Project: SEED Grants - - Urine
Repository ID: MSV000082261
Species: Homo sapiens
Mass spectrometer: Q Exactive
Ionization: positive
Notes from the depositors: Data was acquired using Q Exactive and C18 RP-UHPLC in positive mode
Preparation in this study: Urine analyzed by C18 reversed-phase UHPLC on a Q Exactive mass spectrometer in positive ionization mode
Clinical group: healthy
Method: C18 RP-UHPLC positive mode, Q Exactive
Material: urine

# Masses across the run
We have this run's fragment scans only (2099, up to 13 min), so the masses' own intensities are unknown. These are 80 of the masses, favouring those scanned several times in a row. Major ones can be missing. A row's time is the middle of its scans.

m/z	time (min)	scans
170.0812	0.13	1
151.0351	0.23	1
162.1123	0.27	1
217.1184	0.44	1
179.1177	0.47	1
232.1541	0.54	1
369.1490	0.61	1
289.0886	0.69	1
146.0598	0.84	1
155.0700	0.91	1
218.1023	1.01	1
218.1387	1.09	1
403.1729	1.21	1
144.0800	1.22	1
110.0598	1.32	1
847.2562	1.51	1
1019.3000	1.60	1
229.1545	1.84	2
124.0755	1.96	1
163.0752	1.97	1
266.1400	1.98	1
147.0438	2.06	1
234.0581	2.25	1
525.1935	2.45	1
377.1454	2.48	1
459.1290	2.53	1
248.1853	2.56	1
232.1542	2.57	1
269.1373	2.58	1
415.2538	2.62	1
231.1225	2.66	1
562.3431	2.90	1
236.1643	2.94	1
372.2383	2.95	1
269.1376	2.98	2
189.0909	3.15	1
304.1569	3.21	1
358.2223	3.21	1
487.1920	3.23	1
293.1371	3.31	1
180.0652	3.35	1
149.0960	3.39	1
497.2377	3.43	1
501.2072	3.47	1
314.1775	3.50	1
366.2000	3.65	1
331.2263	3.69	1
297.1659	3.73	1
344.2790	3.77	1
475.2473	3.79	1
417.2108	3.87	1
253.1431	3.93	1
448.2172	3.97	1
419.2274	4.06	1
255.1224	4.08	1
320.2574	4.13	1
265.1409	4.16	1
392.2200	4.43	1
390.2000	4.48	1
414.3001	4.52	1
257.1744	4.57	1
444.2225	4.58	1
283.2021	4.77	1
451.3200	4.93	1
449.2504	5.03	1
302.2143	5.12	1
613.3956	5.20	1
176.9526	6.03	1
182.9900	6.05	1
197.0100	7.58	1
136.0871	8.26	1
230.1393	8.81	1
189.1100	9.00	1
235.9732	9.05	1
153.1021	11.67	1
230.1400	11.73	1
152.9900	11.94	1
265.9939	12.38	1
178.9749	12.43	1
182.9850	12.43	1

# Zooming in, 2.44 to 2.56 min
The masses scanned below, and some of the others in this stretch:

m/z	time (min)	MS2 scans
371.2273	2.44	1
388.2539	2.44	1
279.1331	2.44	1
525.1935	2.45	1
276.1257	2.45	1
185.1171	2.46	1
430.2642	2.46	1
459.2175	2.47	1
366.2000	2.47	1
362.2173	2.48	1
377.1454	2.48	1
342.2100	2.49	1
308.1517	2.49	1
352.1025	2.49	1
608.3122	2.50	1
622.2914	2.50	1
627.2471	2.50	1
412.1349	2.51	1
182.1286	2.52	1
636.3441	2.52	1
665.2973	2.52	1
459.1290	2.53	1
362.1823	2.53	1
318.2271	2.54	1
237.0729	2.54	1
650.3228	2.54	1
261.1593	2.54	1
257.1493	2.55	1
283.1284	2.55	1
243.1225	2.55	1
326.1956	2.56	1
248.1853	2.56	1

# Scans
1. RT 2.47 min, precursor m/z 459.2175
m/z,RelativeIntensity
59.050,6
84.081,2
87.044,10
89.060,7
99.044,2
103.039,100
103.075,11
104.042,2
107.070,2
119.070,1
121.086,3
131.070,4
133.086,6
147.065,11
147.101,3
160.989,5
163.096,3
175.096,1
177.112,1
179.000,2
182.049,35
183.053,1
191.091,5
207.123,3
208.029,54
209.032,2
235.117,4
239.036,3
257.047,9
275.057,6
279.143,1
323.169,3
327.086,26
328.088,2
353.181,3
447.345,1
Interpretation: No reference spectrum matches. No confident formula. Low-mass fragments fit 133.086 C6H13O3+, 103.075 C5H11O2+, 103.039 C4H7O3+, 89.060 C4H9O2+, 87.044 C4H7O2+, 59.050 C3H7O+.

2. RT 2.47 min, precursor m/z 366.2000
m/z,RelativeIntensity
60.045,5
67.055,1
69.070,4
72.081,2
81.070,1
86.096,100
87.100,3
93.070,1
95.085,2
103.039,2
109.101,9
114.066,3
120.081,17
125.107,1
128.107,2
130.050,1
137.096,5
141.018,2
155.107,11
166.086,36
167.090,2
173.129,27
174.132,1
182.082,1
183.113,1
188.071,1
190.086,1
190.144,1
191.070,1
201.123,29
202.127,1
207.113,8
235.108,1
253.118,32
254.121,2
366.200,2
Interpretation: C18H28N3O5+; most likely C18H27N3O5 as [M+H]+. No structure assigned.
Peak formulas, by exact mass:
- 366.200 = precursor
- 253.118 = C12H17N2O4+ (C6H11NO lost)
- 207.113 = C11H15N2O2+ (C7H13NO3 lost)
- 201.123 = C9H17N2O3+ (C9H11NO2 lost)
- 173.129 = C8H17N2O2+ (C10H11NO3 lost)
- 166.086 = C9H12NO2+
- 155.107 = C9H15O2+
- 137.096 = C9H13O+
- 120.081 = C8H10N+
- 109.101 = C8H13+
- 86.096 = C5H12N+
- 69.070 = C5H9+
- 60.045 = C2H6NO+
Structure candidates for C18H27N3O5 [M+H]+, most likely first:
- Ile-Ser-Phe, CCC(C)C(N)C(=O)NC(CO)C(=O)NC(Cc1ccccc1)C(=O)O: 0.50
- Leu-Ser-Phe, CC(C)CC(N)C(=O)NC(CO)C(=O)NC(Cc1ccccc1)C(=O)O: 0.12
- something else: 0.38

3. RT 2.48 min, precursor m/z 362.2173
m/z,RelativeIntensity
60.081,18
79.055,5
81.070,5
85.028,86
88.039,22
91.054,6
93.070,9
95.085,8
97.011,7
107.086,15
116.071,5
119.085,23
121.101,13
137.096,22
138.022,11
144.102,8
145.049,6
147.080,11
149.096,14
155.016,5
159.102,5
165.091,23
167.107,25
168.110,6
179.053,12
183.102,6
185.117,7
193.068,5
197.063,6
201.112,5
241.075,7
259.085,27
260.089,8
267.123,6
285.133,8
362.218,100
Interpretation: A weak lead: CAR 10:1;O3, C17H31NO7, [M+H]+.
Peak formulas, by exact mass:
- 362.218 = precursor
- 285.133 = C14H21O6+
- 267.123 = C14H19O5+
- 201.112 = C10H17O4+ (C7H15NO3 lost)
- 185.117 = C10H17O3+ (C7H15NO4 lost)
- 183.102 = C10H15O3+ (C7H17NO4 lost)
- 167.107 = C10H15O2+ (C7H17NO5 lost)
- 165.091 = C10H13O2+
- 159.102 = C8H15O3+
- 149.096 = C10H13O+
- 147.080 = C10H11O+
- 145.049 = C6H9O4+
- 144.102 = C7H14NO2+
- 137.096 = C9H13O+
- 121.101 = C9H13+
- 119.085 = C9H11+
- 116.071 = C5H10NO2+
- 107.086 = C8H11+
- 95.085 = C7H11+
- 93.070 = C7H9+
- 91.054 = C7H7+
- 88.039 = C3H6NO2+
- 85.028 = C4H5O2+
- 81.070 = C6H9+
- 79.055 = C6H7+
- 60.081 = C3H10N+

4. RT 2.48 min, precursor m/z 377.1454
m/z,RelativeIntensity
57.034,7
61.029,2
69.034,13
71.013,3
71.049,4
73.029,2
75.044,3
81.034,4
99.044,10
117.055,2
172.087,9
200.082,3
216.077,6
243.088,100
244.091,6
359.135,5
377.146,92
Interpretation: [M+H]+, C17H20N4O6, Cc1cc2nc3c(=O)[nH]c(=O)nc-3n(CC(O)C(O)C(O)CO)c2cc1C, Riboflavin [level 2].
Peak formulas, by exact mass:
- 377.146 = precursor
- 359.135 = C17H19N4O5+ (H2O lost)
- 243.088 = C12H11N4O2+ (*n1c2nc(=O)[nH]c(=O)c-2nc2cc(C)c(C)cc21)
- 216.077 = C11H10N3O2+ (C6H11NO4 lost)
- 200.082 = C11H10N3O+ (C6H11NO5 lost)
- 172.087 = C10H10N3+
- 117.055 = C5H9O3+
- 99.044 = C5H7O2+
- 81.034 = C5H5O+
- 75.044 = C3H7O2+
- 73.029 = C3H5O2+
- 71.049 = C4H7O+
- 71.013 = C3H3O2+
- 69.034 = C4H5O+
- 61.029 = C2H5O2+
- 57.034 = C3H5O+

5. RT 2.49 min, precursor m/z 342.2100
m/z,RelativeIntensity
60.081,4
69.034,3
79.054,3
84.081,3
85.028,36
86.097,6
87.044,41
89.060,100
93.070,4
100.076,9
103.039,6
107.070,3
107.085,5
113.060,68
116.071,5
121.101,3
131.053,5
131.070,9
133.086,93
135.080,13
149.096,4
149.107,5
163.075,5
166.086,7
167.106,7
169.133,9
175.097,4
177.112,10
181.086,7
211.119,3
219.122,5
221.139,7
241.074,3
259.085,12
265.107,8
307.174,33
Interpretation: C14H32NO8+; most likely C14H28O8 as [M+NH4]+. No structure assigned.
Peak formulas, by exact mass:
- 307.174 = C14H27O7+ (H2O + NH3 lost)
- 221.139 = C10H21O5+ (C4H11NO3 lost)
- 181.086 = C10H13O3+
- 177.112 = C8H17O4+ (C6H15NO4 lost)
- 167.106 = C10H15O2+
- 166.086 = C9H12NO2+
- 163.075 = C10H11O2+
- 135.080 = C9H11O+
- 133.086 = C6H13O3+
- 131.070 = C6H11O3+
- 113.060 = C6H9O2+
- 107.085 = C8H11+
- 103.039 = C4H7O3+
- 89.060 = C4H9O2+
- 87.044 = C4H7O2+
- 85.028 = C4H5O2+

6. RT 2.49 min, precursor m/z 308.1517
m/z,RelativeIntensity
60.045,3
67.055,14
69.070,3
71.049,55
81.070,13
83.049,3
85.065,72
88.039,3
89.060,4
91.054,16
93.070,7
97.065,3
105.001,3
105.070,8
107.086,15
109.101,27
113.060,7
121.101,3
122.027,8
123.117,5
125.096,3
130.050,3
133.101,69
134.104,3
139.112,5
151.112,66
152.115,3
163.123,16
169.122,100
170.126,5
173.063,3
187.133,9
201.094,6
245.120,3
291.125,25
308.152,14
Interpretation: Composition C13H26NO5S+; not identified further. Class: Carboxylic acids and derivatives.
Peak formulas, by exact mass:
- 308.152 = precursor
- 291.125 = C13H23O5S+ (NH3 lost)
- 201.094 = C10H17O2S+ (C3H9NO3 lost)
- 187.133 = C10H19O3+ (C3H7NO2S lost)
- 169.122 = C10H17O2+ (C3H9NO3S lost)
- 151.112 = C10H15O+
- 139.112 = C9H15O+ (C4H11NO4S lost)
- 133.101 = C10H13+
- 123.117 = C9H15+ (C4H11NO5S lost)
- 122.027 = C3H8NO2S+ (C10H18O3 lost)
- 113.060 = C6H9O2+ (C7H17NO3S lost)
- 109.101 = C8H13+ (C5H13NO5S lost)
- 107.086 = C8H11+
- 105.070 = C8H9+
- 93.070 = C7H9+
- 91.054 = C7H7+
- 85.065 = C5H9O+
- 81.070 = C6H9+
- 71.049 = C4H7O+
- 67.055 = C5H7+

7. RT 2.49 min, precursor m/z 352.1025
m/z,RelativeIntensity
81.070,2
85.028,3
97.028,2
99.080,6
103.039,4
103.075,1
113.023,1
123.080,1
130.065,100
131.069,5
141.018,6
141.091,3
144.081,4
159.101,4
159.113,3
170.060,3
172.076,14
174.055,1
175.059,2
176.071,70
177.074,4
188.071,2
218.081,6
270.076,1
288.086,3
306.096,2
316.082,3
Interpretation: C16H18NO8+; most likely C16H17NO8 as [M+H]+. No structure assigned.
Peak formulas, by exact mass:
- 218.081 = C12H12NO3+ (C4H6O5 lost)
- 176.071 = C10H10NO2+ (C6H8O6 lost)
- 172.076 = C11H10NO+ (C5H8O7 lost)
- 144.081 = C10H10N+
- 141.018 = C6H5O4+
- 130.065 = C9H8N+
- 99.080 = C6H11O+
Structure candidates for C16H17NO8 [M+H]+, most likely first:
- O=C(O)Cc1cn(C2OC(C(=O)O)C(O)C(O)C2O)c2ccccc12 (in silico): 0.19
- Indolylacetylglucuronide, O=C(Cc1c[nH]c2ccccc12)OC1OC(C(=O)O)C(O)C(O)C1O: 0.04
- something else: 0.77

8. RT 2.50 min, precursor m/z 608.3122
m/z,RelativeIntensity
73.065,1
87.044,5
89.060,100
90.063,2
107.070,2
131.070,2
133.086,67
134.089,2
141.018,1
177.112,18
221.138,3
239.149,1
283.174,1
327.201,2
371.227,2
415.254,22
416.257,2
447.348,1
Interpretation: C24H50NO16+; most likely C24H46O16 as [M+NH4]+. No structure assigned. Class: Organooxygen compounds.
Peak formulas, by exact mass:
- 415.254 = C18H39O10+ (C6H11NO6 lost)
- 177.112 = C8H17O4+
- 133.086 = C6H13O3+
- 89.060 = C4H9O2+
- 87.044 = C4H7O2+
Structure candidates for C24H46O16 [M+NH4]+, most likely first:
- O=C(O)C1OC(OCCOCCOCCOCCOCCOCCOCCOCCOCCO)C(O)C(O)C1O (in silico): 0.12
- something else: 0.88

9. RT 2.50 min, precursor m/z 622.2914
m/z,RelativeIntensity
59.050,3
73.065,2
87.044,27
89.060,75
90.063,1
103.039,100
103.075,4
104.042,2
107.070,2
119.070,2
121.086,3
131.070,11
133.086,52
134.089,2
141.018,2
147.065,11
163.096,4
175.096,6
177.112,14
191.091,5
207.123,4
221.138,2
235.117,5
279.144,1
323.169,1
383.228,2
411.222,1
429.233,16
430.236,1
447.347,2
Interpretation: C24H48NO17+; most likely C24H44O17 as [M+NH4]+. No structure assigned.
Peak formulas, by exact mass:
- 429.233 = C18H37O11+ (C6H11NO6 lost)
- 235.117 = C10H19O6+
- 191.091 = C8H15O5+
- 177.112 = C8H17O4+
- 175.096 = C8H15O4+
- 147.065 = C6H11O4+
- 133.086 = C6H13O3+
- 131.070 = C6H11O3+
- 103.039 = C4H7O3+
- 89.060 = C4H9O2+
- 87.044 = C4H7O2+
Structure candidates for C24H44O17 [M+NH4]+, most likely first:
- O=C(COCCOCCOCCOCCOCCOCCOCCOCCO)OC1OC(C(=O)O)C(O)C(O)C1O (in silico): 0.14
- something else: 0.86

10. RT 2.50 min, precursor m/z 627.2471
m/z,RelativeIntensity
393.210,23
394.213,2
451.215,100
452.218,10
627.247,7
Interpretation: Appears at about the same time as scan 9, and the two masses fit one molecule, C24H44O17, as [M+NH4]+ there and [M+Na]+ here. The ion is then C24H44NaO17+.
Peak formulas, by exact mass:
- 627.247 = precursor
- 451.215 = C18H36NaO11+ (C6H8O6 lost)
- 393.210 = C16H34NaO9+

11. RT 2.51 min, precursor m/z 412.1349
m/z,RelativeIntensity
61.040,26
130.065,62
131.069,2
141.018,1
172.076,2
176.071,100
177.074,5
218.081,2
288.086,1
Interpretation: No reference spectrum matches. Ranked ion formulas (unconfirmed): C17H22N3O9+, score 0.86. Top candidate: [M+H]+ of C17H21N3O9. If C17H22N3O9+: peaks explained: 176.071 C10H10NO2+, 130.065 C9H8N+.

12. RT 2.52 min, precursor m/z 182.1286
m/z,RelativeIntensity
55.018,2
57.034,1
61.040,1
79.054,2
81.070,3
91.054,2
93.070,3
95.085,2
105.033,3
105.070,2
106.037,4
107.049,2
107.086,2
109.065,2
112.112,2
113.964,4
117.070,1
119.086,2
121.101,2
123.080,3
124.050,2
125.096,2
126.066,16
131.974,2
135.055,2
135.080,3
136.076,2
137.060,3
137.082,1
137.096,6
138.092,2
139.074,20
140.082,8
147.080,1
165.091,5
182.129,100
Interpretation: C9H16N3O+; most likely C9H15N3O as [M+H]+. No structure assigned.
Peak formulas, by exact mass:
- 182.129 = precursor
- 140.082 = C6H10N3O+ (C3H6 lost)
- 139.074 = C6H9N3O+•
- 138.092 = C8H12NO+ (CH4N2 lost)
- 136.076 = C8H10NO+ (CH6N2 lost)
- 126.066 = C5H8N3O+ (C4H8 lost)
- 125.096 = C8H13O+ (CH3N3 lost)
- 124.050 = C5H6N3O+ (C4H10 lost)
- 123.080 = C8H11O+ (CH5N3 lost)
- 112.112 = C7H14N+ (C2H2N2O lost)
- 109.065 = C7H9O+ (C2H7N3 lost)
- 107.086 = C8H11+ (CH5N3O lost)
- 107.049 = C7H7O+ (C2H9N3 lost)
- 105.070 = C8H9+ (CH7N3O lost)
- 95.085 = C7H11+ (C2H5N3O lost)
- 93.070 = C7H9+ (C2H7N3O lost)
- 91.054 = C7H7+ (C2H9N3O lost)
- 81.070 = C6H9+ (C3H7N3O lost)
- 79.054 = C6H7+ (C3H9N3O lost)
- 57.034 = C3H5O+ (C6H11N3 lost)
- 55.018 = C3H3O+ (C6H13N3 lost)

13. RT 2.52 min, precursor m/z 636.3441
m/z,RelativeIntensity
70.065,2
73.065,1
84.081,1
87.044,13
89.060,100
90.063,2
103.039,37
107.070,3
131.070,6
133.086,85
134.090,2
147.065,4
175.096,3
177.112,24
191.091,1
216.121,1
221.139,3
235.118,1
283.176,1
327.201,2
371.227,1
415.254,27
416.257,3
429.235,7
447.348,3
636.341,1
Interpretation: C26H54NO16+; most likely C26H50O16 as [M+NH4]+. No structure assigned. Class: Carboxylic acids and derivatives.
Peak formulas, by exact mass:
- 636.341 = precursor
- 415.254 = C18H39O10+
- 177.112 = C8H17O4+
- 147.065 = C6H11O4+
- 133.086 = C6H13O3+
- 131.070 = C6H11O3+
- 103.039 = C4H7O3+
- 89.060 = C4H9O2+
- 87.044 = C4H7O2+
Structure candidates for C26H50O16 [M+NH4]+, most likely first:
- O=C(COCCOCC(=O)OCCOCCOCCOCCOCCO)OCCOCCOCCOCCOCCO (in silico): 0.09
- O=C(COCCOCCOCCOCCOCCO)OCCOC(=O)COCCOCCOCCOCCOCCO (in silico): 0.03
- something else: 0.88

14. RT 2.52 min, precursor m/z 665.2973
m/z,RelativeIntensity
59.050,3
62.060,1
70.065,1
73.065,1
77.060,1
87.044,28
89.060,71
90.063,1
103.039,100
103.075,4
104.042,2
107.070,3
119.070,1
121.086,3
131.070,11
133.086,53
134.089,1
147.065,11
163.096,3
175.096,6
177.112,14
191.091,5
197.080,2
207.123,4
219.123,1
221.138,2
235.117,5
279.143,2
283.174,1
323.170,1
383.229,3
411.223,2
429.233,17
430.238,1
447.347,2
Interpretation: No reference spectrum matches. No confident formula. Low-mass fragments fit 133.086 C6H13O3+, 131.070 C6H11O3+, 103.039 C4H7O3+, 89.060 C4H9O2+, 87.044 C4H7O2+.

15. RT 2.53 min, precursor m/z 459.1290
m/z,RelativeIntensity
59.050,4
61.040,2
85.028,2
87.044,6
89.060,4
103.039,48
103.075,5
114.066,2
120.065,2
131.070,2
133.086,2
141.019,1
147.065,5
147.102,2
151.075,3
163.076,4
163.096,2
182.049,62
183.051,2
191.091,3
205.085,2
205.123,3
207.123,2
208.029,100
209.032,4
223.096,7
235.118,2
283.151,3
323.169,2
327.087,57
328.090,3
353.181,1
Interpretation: Likely CSc1nc(NC(=O)NC(C(=O)O)C(C)O)c2ncn(C3OC(CO)C(O)C3O)c2n1 (C16H22N6O8S, [M+H]+). Class: Purine nucleosides.
Peak formulas, by exact mass:
- 327.087 = C11H15N6O4S+ (*n1cnc2c(NC(=O)NC(C(=O)O)C(C)O)nc(SC)nc21)
- 208.029 = C7H6N5OS+
- 182.049 = C6H8N5S+
- 147.065 = C6H11O4+
- 103.075 = C5H11O2+
- 103.039 = C4H7O3+ (*C(C(=O)O)C(C)O)
- 87.044 = C4H7O2+
Structure candidates for C16H22N6O8S [M+H]+, most likely first:
- CSc1nc(NC(=O)NC(C(=O)O)C(C)O)c2ncn(C3OC(CO)C(O)C3O)c2n1: 0.71
- something else: 0.29

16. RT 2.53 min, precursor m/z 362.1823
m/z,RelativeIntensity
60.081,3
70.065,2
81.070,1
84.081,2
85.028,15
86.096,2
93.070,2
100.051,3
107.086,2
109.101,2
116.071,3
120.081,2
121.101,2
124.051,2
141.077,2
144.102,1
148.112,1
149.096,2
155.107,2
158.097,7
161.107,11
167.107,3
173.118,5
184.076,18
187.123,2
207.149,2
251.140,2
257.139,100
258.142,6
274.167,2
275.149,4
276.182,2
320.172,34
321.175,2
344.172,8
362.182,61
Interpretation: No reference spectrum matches. Ranked ion formulas (unconfirmed): C17H24N5O4+, score 0.45. Precursor loses C2H2O to 320.172. Low-mass fragments fit 173.118 C9H17O3+, 161.107 C10H13N2+, 158.097 C11H12N+, 85.028 C4H5O2+.

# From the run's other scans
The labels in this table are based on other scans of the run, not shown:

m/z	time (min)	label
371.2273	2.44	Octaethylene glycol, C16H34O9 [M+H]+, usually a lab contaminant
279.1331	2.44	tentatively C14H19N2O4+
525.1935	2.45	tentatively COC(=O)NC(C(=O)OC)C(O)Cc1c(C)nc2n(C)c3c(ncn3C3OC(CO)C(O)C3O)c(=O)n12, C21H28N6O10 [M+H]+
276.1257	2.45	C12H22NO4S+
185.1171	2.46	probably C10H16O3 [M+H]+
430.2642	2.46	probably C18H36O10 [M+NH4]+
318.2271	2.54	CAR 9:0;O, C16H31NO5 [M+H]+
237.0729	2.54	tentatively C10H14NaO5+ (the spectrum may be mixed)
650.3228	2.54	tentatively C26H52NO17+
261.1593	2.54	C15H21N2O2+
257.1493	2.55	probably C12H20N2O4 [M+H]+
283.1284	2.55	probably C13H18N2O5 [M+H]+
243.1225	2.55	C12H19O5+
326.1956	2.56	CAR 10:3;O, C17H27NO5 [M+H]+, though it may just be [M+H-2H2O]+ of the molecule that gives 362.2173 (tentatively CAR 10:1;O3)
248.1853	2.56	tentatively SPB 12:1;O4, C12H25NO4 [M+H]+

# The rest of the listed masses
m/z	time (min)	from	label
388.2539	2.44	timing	probably [M+NH4]+ of the molecule that gives 371.2273 (Octaethylene glycol), usually a lab contaminant
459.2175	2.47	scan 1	unknown
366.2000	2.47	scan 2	probably C18H27N3O5 [M+H]+
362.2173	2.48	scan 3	tentatively CAR 10:1;O3, C17H31NO7 [M+H]+
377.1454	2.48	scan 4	putatively Riboflavin, C17H20N4O6 [M+H]+
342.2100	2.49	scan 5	probably C14H28O8 [M+NH4]+
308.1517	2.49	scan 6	C13H26NO5S+
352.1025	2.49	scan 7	probably C16H17NO8 [M+H]+
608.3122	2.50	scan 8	probably C24H46O16 [M+NH4]+
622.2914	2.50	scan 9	probably C24H44O17 [M+NH4]+, in a PEG-type series, so probably a contaminant
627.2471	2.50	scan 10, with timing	probably [M+Na]+ of the molecule that gives 622.2914 (C24H44O17), in a PEG-type series, so probably a contaminant
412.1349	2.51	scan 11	unknown
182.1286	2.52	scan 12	probably C9H15N3O [M+H]+
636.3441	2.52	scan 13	probably C26H50O16 [M+NH4]+
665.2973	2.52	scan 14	unknown
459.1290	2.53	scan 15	likely CSc1nc(NC(=O)NC(C(=O)O)C(C)O)c2ncn(C3OC(CO)C(O)C3O)c2n1, C16H22N6O8S [M+H]+
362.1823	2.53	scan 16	unknown

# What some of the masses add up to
- At 2.44 min, 2 masses probably come from one molecule, Octaethylene glycol (C16H34O9), usually a lab contaminant: 371.2273 [M+H]+ and 388.2539 [M+NH4]+.
- At 2.50 min, 2 masses probably come from one molecule, C24H44O17, in a PEG-type series, so probably a contaminant: 622.2914 [M+NH4]+ and 627.2471 [M+Na]+.